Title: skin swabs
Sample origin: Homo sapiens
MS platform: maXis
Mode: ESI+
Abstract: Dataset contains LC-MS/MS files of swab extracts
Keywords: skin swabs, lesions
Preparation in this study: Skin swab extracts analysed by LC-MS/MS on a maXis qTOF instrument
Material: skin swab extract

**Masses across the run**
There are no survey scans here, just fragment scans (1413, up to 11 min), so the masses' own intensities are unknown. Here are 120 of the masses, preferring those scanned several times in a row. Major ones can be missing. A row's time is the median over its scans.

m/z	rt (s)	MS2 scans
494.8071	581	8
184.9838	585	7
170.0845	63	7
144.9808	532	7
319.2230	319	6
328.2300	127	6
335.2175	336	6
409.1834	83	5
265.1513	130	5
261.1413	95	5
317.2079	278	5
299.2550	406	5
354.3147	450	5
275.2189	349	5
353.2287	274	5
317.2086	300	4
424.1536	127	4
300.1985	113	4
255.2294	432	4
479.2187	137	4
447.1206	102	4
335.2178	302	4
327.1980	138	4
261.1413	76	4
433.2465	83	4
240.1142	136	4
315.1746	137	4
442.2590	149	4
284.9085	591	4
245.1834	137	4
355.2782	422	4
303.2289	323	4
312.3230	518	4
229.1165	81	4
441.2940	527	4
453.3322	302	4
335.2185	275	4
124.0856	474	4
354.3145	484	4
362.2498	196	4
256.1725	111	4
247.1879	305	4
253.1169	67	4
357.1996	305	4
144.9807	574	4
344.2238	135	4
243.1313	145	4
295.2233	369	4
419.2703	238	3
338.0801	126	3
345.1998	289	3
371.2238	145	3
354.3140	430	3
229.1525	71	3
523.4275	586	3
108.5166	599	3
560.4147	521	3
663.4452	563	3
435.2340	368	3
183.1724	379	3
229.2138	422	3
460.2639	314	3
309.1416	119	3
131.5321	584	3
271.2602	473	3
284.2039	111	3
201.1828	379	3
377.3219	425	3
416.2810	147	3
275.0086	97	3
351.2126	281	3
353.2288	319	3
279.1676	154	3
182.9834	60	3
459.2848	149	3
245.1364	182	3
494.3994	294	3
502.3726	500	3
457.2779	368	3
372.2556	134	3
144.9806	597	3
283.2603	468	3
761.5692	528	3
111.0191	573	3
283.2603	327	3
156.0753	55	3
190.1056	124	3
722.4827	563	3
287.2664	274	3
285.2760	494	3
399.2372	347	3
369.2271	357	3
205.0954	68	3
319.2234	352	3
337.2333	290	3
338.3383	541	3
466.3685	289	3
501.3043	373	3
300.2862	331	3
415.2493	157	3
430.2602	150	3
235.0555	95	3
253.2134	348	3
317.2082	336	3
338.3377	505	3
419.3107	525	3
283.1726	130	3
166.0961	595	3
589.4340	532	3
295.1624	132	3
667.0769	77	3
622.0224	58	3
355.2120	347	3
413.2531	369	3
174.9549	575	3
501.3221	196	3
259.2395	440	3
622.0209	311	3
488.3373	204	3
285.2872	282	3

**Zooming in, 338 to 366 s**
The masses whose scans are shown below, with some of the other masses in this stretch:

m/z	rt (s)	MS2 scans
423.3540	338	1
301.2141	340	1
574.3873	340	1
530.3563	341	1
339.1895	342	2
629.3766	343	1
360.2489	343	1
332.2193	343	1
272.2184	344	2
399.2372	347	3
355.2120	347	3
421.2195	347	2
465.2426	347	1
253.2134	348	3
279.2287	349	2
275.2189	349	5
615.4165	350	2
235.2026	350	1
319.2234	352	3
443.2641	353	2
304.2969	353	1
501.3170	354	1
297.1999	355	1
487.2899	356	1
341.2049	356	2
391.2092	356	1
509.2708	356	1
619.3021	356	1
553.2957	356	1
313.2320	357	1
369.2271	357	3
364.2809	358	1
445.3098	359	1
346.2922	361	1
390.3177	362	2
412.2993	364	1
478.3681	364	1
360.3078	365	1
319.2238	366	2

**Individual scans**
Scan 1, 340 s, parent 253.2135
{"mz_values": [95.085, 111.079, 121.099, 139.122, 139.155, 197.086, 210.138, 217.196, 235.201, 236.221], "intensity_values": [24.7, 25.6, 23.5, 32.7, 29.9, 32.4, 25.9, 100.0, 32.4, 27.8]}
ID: Best ion formula, uncertain: C16H29O2+. A better scan would help confirm this.

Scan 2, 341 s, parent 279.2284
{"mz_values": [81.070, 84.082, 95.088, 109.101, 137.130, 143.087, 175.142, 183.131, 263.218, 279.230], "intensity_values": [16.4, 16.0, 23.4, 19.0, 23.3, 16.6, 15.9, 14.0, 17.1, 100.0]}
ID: No formula scored well. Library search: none.

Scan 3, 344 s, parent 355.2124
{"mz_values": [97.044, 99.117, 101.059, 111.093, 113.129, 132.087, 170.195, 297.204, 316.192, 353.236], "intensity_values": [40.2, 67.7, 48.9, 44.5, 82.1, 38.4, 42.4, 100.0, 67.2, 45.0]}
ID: Best ion formula, uncertain: C16H35O6S+. A better scan would help confirm this. Some main peaks are unassigned, so the spectrum may be mixed.

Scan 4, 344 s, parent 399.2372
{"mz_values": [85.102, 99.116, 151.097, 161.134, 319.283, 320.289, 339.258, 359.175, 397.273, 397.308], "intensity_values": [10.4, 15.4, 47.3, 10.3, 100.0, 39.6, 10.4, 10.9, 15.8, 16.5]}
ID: Likely formula C18H38O7S ([M+H]+, ion C18H39O7S+). A better scan would help confirm this. (p = 0.88).
Chance of each structure for C18H38O7S [M+H]+:
2-[2-(2-dodecoxyethoxy)ethoxy]ethyl hydrogen sulfate, CCCCCCCCCCCCOCCOCCOCCOS(=O)(=O)O (0.45)
other (0.55)
Annotated peaks:
m/z 85.102 C6H13+
m/z 99.116 C7H15+
m/z 151.097 C6H15O4+
m/z 319.283 C18H39O4+

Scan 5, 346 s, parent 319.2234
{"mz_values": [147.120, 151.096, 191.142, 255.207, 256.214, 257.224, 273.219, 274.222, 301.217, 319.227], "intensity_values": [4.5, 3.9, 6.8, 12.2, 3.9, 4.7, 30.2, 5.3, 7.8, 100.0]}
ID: Best ion formula, uncertain: C20H31O3+. (p = 0.86).
Chance of each structure for C20H30O3 [M+H]+:
Isosteviol, CC12CCC3C(CCC4C(C)(C(=O)O)CCCC34C)(CC1=O)C2 (0.25)
other (0.75)
Annotated peaks:
m/z 191.142 C13H19O+
m/z 257.224 C19H29+
m/z 273.219 C19H29O+
m/z 301.217 C20H29O2+
m/z 319.227 C20H31O3+ (precursor)

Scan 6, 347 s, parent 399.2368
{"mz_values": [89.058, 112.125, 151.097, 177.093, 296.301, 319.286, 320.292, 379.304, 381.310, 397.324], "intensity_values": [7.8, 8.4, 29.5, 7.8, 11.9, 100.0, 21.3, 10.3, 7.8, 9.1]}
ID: Likely formula C18H38O7S ([M+H]+, ion C18H39O7S+). (p = 0.86). Likely class: Organic sulfuric acids and derivatives. A better scan would help confirm this.
Chance of each structure for C18H38O7S [M+H]+:
2-[2-(2-dodecoxyethoxy)ethoxy]ethyl hydrogen sulfate, CCCCCCCCCCCCOCCOCCOCCOS(=O)(=O)O (0.40)
other (0.60)
Annotated peaks:
m/z 89.058 C4H9O2+
m/z 151.097 C6H15O4+
m/z 177.093 C8H17O2S+
m/z 319.286 C18H39O4+

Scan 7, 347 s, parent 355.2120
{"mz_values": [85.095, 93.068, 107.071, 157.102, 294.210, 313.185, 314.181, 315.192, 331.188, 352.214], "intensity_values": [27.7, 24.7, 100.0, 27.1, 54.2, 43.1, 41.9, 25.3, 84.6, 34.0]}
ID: Best ion formula, uncertain: C16H35O6S+. A better scan would help confirm this.

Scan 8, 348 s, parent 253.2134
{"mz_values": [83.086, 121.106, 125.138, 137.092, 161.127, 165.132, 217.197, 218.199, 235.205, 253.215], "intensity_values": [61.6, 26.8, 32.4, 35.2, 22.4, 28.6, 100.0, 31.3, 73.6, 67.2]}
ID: Best ion formula, uncertain: C16H29O2+. Some main peaks are unassigned, so the spectrum may be mixed.

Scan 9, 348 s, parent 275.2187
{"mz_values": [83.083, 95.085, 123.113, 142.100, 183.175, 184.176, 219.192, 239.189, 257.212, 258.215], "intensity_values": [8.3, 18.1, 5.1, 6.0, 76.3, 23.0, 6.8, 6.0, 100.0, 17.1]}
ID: Probably MG 12:0, C15H30O4, as [M+H]+. A better scan would help confirm this. (p = 0.74).
Annotated peaks:
m/z 95.085 C7H11+
m/z 183.175 C12H23O+
m/z 257.212 C15H29O3+

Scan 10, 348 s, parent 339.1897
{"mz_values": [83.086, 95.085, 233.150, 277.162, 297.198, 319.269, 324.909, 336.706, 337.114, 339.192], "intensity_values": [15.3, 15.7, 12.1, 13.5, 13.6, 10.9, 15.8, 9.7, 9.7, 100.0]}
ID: Composition C20H28NaO3+; not identified further. This ion alone may not settle the call.

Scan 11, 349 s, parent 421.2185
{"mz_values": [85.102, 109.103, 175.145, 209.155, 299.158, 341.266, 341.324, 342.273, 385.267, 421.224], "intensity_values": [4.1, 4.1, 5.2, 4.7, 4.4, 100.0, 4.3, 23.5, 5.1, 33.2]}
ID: Elutes with scan 4, and together they fit one molecule, C18H38O7S, as [M+H]+ there and [M+Na]+ here. That would make the ion C18H38NaO7S+.
Chance of each structure for C18H38O7S [M+Na]+:
2-[2-(2-dodecoxyethoxy)ethoxy]ethyl hydrogen sulfate, CCCCCCCCCCCCOCCOCCOCCOS(=O)(=O)O (0.33)
other (0.67)
Annotated peaks:
m/z 85.102 C6H13+
m/z 209.155 C13H21O2+
m/z 341.266 C18H38NaO4+
m/z 421.224 C18H38NaO7S+ (precursor)

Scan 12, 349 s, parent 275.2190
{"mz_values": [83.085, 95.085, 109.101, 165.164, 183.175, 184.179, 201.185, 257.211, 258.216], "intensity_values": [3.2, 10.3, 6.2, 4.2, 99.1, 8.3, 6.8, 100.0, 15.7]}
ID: Probably MG 12:0, C15H30O4, as [M+H]+. (p = 0.77).
Annotated peaks:
m/z 95.085 C7H11+
m/z 109.101 C8H13+
m/z 165.164 C12H21+
m/z 183.175 C12H23O+
m/z 201.185 C12H25O2+
m/z 257.211 C15H29O3+

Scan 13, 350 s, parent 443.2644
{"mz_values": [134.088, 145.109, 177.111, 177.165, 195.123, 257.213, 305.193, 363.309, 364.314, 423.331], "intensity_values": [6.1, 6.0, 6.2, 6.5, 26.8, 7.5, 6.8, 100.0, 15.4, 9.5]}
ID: Likely formula C20H42O8S ([M+H]+, ion C20H43O8S+). A better scan would help confirm this. (p = 0.74).
Chance of each structure for C20H42O8S [M+H]+:
CCCCCCCCCCCCOCCOCCOCCOCCOS(=O)(=O)O (0.41)
other (0.59)
Annotated peaks:
m/z 177.111 C8H17O4+
m/z 177.165 C13H21+
m/z 195.123 C8H19O5+
m/z 257.213 C15H29O3+
m/z 305.193 C15H29O6+
m/z 363.309 C20H43O5+

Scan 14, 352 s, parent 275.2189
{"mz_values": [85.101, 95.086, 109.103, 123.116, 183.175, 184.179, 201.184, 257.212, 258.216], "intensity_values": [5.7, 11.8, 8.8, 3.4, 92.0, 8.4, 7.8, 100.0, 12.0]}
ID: [M+H]+ of MG 12:0, C15H30O4. (p = 0.92).
Annotated peaks:
m/z 85.101 C6H13+
m/z 95.086 C7H11+
m/z 109.103 C8H13+
m/z 183.175 C12H23O+
m/z 201.184 C12H25O2+
m/z 257.212 C15H29O3+

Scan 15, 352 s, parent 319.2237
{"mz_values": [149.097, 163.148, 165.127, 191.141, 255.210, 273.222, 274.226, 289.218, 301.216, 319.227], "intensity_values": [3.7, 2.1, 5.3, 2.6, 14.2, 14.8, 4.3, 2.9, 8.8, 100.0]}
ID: Best ion formula, uncertain: C20H31O3+. (p = 0.86).
Annotated peaks:
m/z 149.097 C10H13O+
m/z 163.148 C12H19+
m/z 165.127 C11H17O+
m/z 191.141 C13H19O+
m/z 255.210 C19H27+
m/z 273.222 C19H29O+
m/z 289.218 C19H29O2+
m/z 301.216 C20H29O2+
m/z 319.227 C20H31O3+ (precursor)

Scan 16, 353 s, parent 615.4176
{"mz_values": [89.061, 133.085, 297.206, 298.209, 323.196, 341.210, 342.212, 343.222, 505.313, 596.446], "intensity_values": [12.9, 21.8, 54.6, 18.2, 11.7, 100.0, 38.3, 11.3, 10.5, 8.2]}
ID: Small ions: 89.061 C4H9O2+. No formula scored well. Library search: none.

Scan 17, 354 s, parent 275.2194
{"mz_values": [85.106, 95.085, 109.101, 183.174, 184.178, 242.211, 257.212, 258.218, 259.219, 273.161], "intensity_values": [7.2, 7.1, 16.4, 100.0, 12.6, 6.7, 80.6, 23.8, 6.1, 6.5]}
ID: Probably MG 12:0, C15H30O4, as [M+H]+. (p = 0.89).
Annotated peaks:
m/z 95.085 C7H11+
m/z 109.101 C8H13+
m/z 183.174 C12H23O+
m/z 257.212 C15H29O3+

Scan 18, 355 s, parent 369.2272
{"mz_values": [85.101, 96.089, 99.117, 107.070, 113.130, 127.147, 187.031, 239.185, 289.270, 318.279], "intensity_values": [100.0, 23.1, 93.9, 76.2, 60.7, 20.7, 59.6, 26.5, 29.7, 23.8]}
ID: Composition C17H37O6S+; not identified further. A better scan would help confirm this. Some main peaks are unassigned, so the spectrum may be mixed.

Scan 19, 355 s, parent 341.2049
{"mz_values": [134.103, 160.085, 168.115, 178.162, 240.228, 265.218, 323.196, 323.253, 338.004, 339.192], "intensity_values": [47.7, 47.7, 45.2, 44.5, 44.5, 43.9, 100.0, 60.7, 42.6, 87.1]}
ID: Best ion formula, uncertain: C20H30NaO3+. A better scan would help confirm this.

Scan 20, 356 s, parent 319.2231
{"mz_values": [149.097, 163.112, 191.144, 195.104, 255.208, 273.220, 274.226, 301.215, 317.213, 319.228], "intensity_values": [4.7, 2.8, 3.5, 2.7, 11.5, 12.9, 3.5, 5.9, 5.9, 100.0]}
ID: Best ion formula, uncertain: C20H31O3+. (p = 0.73).
Chance of each structure for C20H30O3 [M+H]+:
Isosteviol, CC12CCC3C(CCC4C(C)(C(=O)O)CCCC34C)(CC1=O)C2 (0.10)
other (0.90)
Annotated peaks:
m/z 149.097 C10H13O+
m/z 163.112 C11H15O+
m/z 191.144 C13H19O+
m/z 255.208 C19H27+
m/z 273.220 C19H29O+
m/z 301.215 C20H29O2+
m/z 319.228 C20H31O3+ (precursor)

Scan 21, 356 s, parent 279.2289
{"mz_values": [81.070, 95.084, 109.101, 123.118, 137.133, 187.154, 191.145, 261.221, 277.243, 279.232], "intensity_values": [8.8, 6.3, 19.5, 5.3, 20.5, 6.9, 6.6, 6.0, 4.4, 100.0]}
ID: Best ion formula, uncertain: C18H31O2+. (p = 0.73).
Annotated peaks:
m/z 81.070 C6H9+
m/z 95.084 C7H11+
m/z 109.101 C8H13+
m/z 123.118 C9H15+
m/z 137.133 C10H17+
m/z 191.145 C13H19O+
m/z 261.221 C18H29O+
m/z 279.232 C18H31O2+ (precursor)

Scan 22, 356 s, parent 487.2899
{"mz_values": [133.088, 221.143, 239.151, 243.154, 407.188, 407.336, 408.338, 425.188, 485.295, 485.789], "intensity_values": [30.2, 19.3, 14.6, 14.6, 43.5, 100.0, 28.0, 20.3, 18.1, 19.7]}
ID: Composition C22H47O9S+; not identified further. A better scan would help confirm this. Some main peaks are unassigned, so the spectrum may be mixed.

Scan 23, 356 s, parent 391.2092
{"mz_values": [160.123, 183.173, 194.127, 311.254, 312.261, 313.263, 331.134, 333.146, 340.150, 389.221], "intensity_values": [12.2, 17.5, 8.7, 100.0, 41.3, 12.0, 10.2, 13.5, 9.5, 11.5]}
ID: Best ion formula, uncertain: C17H36NaO6S+. A better scan would help confirm this. (p = 0.70).
Chance of each structure for C17H36O6S [M+Na]+:
2-(2-tridecoxyethoxy)ethyl hydrogen sulfate, CCCCCCCCCCCCCOCCOCCOS(=O)(=O)O (0.26)
other (0.74)
Annotated peaks:
m/z 183.173 C12H23O+
m/z 311.254 C17H36NaO3+

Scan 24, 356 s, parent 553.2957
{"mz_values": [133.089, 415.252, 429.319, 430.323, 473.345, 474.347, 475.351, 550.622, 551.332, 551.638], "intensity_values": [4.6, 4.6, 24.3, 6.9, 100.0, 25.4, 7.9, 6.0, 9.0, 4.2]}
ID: Tentatively CCCCCCCCCCCCOCCOCCOCCOCCOCCOCCOS(=O)(=O)O or a related isomer (C24H50O10S, [M+Na]+). A better scan would help confirm this. (p = 0.54).
Annotated peaks:
m/z 429.319 C22H46NaO6+
m/z 473.345 C24H50NaO7+

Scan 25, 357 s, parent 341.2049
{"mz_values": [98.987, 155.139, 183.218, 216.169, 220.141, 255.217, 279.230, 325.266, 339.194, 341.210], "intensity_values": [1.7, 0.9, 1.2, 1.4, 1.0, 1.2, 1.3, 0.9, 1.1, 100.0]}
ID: Best ion formula, uncertain: C20H30NaO3+. A better scan would help confirm this.

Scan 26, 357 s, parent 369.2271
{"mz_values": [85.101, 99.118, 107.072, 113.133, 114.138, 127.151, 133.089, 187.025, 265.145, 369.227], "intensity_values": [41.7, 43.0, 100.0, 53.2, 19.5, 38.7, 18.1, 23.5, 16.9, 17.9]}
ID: Likely formula C17H36O6S ([M+H]+, ion C17H37O6S+). A better scan would help confirm this. (p = 0.74).
Chance of each structure for C17H36O6S [M+H]+:
2-(2-tridecoxyethoxy)ethyl hydrogen sulfate, CCCCCCCCCCCCCOCCOCCOS(=O)(=O)O (0.19)
2-(2-tridecan-2-yloxyethoxy)ethyl hydrogen sulfate, CCCCCCCCCCCC(C)OCCOCCOS(=O)(=O)O (0.05)
other (0.76)
Annotated peaks:
m/z 85.101 C6H13+
m/z 99.118 C7H15+
m/z 107.072 C4H11O3+
m/z 113.133 C8H17+
m/z 265.145 C12H25O4S+
m/z 369.227 C17H37O6S+ (precursor)

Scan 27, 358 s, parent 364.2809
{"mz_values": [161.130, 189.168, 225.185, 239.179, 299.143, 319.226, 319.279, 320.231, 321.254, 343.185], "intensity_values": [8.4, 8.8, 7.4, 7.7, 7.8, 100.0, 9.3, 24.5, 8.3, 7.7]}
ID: Mass differences fit C2H7N to 319.226. Formula candidates: C22H38NO3+, score 0.10. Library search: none.

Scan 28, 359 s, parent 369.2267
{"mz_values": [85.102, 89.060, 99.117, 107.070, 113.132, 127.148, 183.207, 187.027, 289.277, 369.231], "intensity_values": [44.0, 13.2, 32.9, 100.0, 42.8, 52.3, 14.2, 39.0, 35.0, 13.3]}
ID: Likely formula C17H36O6S ([M+H]+, ion C17H37O6S+). A better scan would help confirm this. (p = 0.71).
Chance of each structure for C17H36O6S [M+H]+:
2-(2-tridecoxyethoxy)ethyl hydrogen sulfate, CCCCCCCCCCCCCOCCOCCOS(=O)(=O)O (0.19)
2-(2-tridecan-2-yloxyethoxy)ethyl hydrogen sulfate, CCCCCCCCCCCC(C)OCCOCCOS(=O)(=O)O (0.05)
other (0.76)
Annotated peaks:
m/z 85.102 C6H13+
m/z 89.060 C4H9O2+
m/z 99.117 C7H15+
m/z 107.070 C4H11O3+
m/z 113.132 C8H17+
m/z 127.148 C9H19+
m/z 187.027 C4H11O6S+
m/z 369.231 C17H37O6S+ (precursor)

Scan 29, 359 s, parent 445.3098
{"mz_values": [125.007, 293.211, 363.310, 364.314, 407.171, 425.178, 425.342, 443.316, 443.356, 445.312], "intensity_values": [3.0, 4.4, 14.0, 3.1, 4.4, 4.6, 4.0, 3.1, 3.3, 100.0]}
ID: Best ion formula, uncertain: C22H46NaO7+. This ion alone may not settle the call.

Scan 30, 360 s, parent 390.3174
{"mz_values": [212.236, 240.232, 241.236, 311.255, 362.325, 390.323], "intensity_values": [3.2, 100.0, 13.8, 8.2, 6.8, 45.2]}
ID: Best ion formula, uncertain: C21H44NO5+. A better scan would help confirm this. (p = 0.73).
Chance of each structure for C21H43NO5 [M+H]+:
CCCCCCCCCCCCN(C=O)CCOCCOCCOCCO (in silico) (0.14)
other (0.86)
Annotated peaks:
m/z 240.232 C15H30NO+
m/z 311.255 C19H35O3+
m/z 362.325 C20H44NO4+
m/z 390.323 C21H44NO5+ (precursor)

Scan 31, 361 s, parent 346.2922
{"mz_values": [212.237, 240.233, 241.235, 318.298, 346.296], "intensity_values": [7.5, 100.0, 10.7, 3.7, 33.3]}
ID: Best ion formula, uncertain: C19H40NO4+. (p = 0.68).
Annotated peaks:
m/z 212.237 C14H30N+
m/z 240.233 C15H30NO+
m/z 346.296 C19H40NO4+ (precursor)

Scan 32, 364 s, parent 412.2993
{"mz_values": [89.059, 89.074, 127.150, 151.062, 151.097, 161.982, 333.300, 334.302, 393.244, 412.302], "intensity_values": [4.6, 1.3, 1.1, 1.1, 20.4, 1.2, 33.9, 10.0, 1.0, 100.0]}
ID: Best ion formula, uncertain: C21H43NNaO5+. This ion alone may not settle the call. (p = 0.70).
Annotated peaks:
m/z 151.097 C6H15O4+
m/z 333.300 C19H41O4+
m/z 412.302 C21H43NNaO5+ (precursor)

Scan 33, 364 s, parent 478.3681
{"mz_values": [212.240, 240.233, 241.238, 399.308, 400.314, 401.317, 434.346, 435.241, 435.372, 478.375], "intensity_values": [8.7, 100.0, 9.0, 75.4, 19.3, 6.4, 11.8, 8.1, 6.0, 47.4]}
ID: Formula candidates: C32H48NO2+, score 0.63; C25H52NO7+, score 0.13. The first would be C32H47NO2 as [M+H]+. Under C32H48NO2+: assigned product ions: 434.346 C30H44NO+, 399.308 C30H39+, 240.233 C15H30NO+. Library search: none.

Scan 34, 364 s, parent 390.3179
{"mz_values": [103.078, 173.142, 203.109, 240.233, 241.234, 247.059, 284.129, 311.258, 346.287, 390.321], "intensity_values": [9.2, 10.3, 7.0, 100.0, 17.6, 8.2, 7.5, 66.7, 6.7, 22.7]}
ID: Likely formula C21H43NO5 ([M+H]+, ion C21H44NO5+). A better scan would help confirm this. (p = 0.74).
Chance of each structure for C21H43NO5 [M+H]+:
CCCCCCCCCCCCN(C=O)CCOCCOCCOCCO (in silico) (0.16)
other (0.84)
Annotated peaks:
m/z 240.233 C15H30NO+
m/z 311.258 C19H35O3+
m/z 390.321 C21H44NO5+ (precursor)

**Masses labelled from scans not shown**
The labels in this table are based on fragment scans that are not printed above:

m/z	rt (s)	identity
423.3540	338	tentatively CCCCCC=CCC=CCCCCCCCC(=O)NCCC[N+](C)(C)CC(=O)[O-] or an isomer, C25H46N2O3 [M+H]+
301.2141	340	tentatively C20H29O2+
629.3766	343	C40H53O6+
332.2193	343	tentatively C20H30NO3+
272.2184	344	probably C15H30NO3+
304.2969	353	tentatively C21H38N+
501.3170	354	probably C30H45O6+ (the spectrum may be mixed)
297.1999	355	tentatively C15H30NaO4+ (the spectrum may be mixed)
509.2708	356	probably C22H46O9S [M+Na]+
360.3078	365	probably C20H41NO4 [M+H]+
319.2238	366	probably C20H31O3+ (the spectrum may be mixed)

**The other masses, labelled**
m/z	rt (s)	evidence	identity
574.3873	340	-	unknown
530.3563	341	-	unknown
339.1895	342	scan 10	probably C20H28NaO3+
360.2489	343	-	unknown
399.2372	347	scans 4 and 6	probably C18H38O7S [M+H]+
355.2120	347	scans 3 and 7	tentatively C16H35O6S+ (the spectrum may be mixed)
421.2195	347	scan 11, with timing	probably [M+Na]+ of the molecule that gives 399.2372 (C18H38O7S)
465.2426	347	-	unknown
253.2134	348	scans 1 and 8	tentatively C16H29O2+
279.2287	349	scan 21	tentatively C18H31O2+
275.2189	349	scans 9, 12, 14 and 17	likely MG 12:0, C15H30O4 [M+H]+
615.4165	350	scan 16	unknown
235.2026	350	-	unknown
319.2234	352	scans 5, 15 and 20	tentatively C20H31O3+
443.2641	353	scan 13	probably C20H42O8S [M+H]+
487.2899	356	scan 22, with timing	probably [M+H]+ of the molecule that gives 509.2708 (C22H46O9S)
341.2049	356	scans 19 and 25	tentatively C20H30NaO3+
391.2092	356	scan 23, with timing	probably [M+Na]+ of the molecule that gives 369.2271 (C17H36O6S), in a PEG-type series, so probably a contaminant
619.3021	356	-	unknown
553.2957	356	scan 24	tentatively CCCCCCCCCCCCOCCOCCOCCOCCOCCOCCOS(=O)(=O)O or an isomer, C24H50O10S [M+Na]+, usually a lab contaminant
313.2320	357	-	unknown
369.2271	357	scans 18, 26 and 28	probably C17H36O6S [M+H]+, in a PEG-type series, so probably a contaminant
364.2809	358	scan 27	unknown
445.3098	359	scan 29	tentatively C22H46NaO7+
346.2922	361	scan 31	tentatively C19H40NO4+
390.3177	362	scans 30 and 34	probably C21H43NO5 [M+H]+
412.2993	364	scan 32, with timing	probably [M+Na]+ of the molecule that gives 390.3177 (C21H43NO5)
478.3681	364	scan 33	unknown

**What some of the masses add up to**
- At 347 s, 2 masses probably come from one molecule, C18H38O7S: 399.2372 [M+H]+ and 421.2195 [M+Na]+.
- At 356 s, 2 masses probably come from one molecule, C22H46O9S: 509.2708 [M+Na]+ and 487.2899 [M+H]+.
- At 357 s, 2 masses probably come from one molecule, C17H36O6S, in a PEG-type series, so probably a contaminant: 369.2271 [M+H]+ and 391.2092 [M+Na]+.
- At 362 s, 2 masses probably come from one molecule, C21H43NO5: 390.3177 [M+H]+ and 412.2993 [M+Na]+.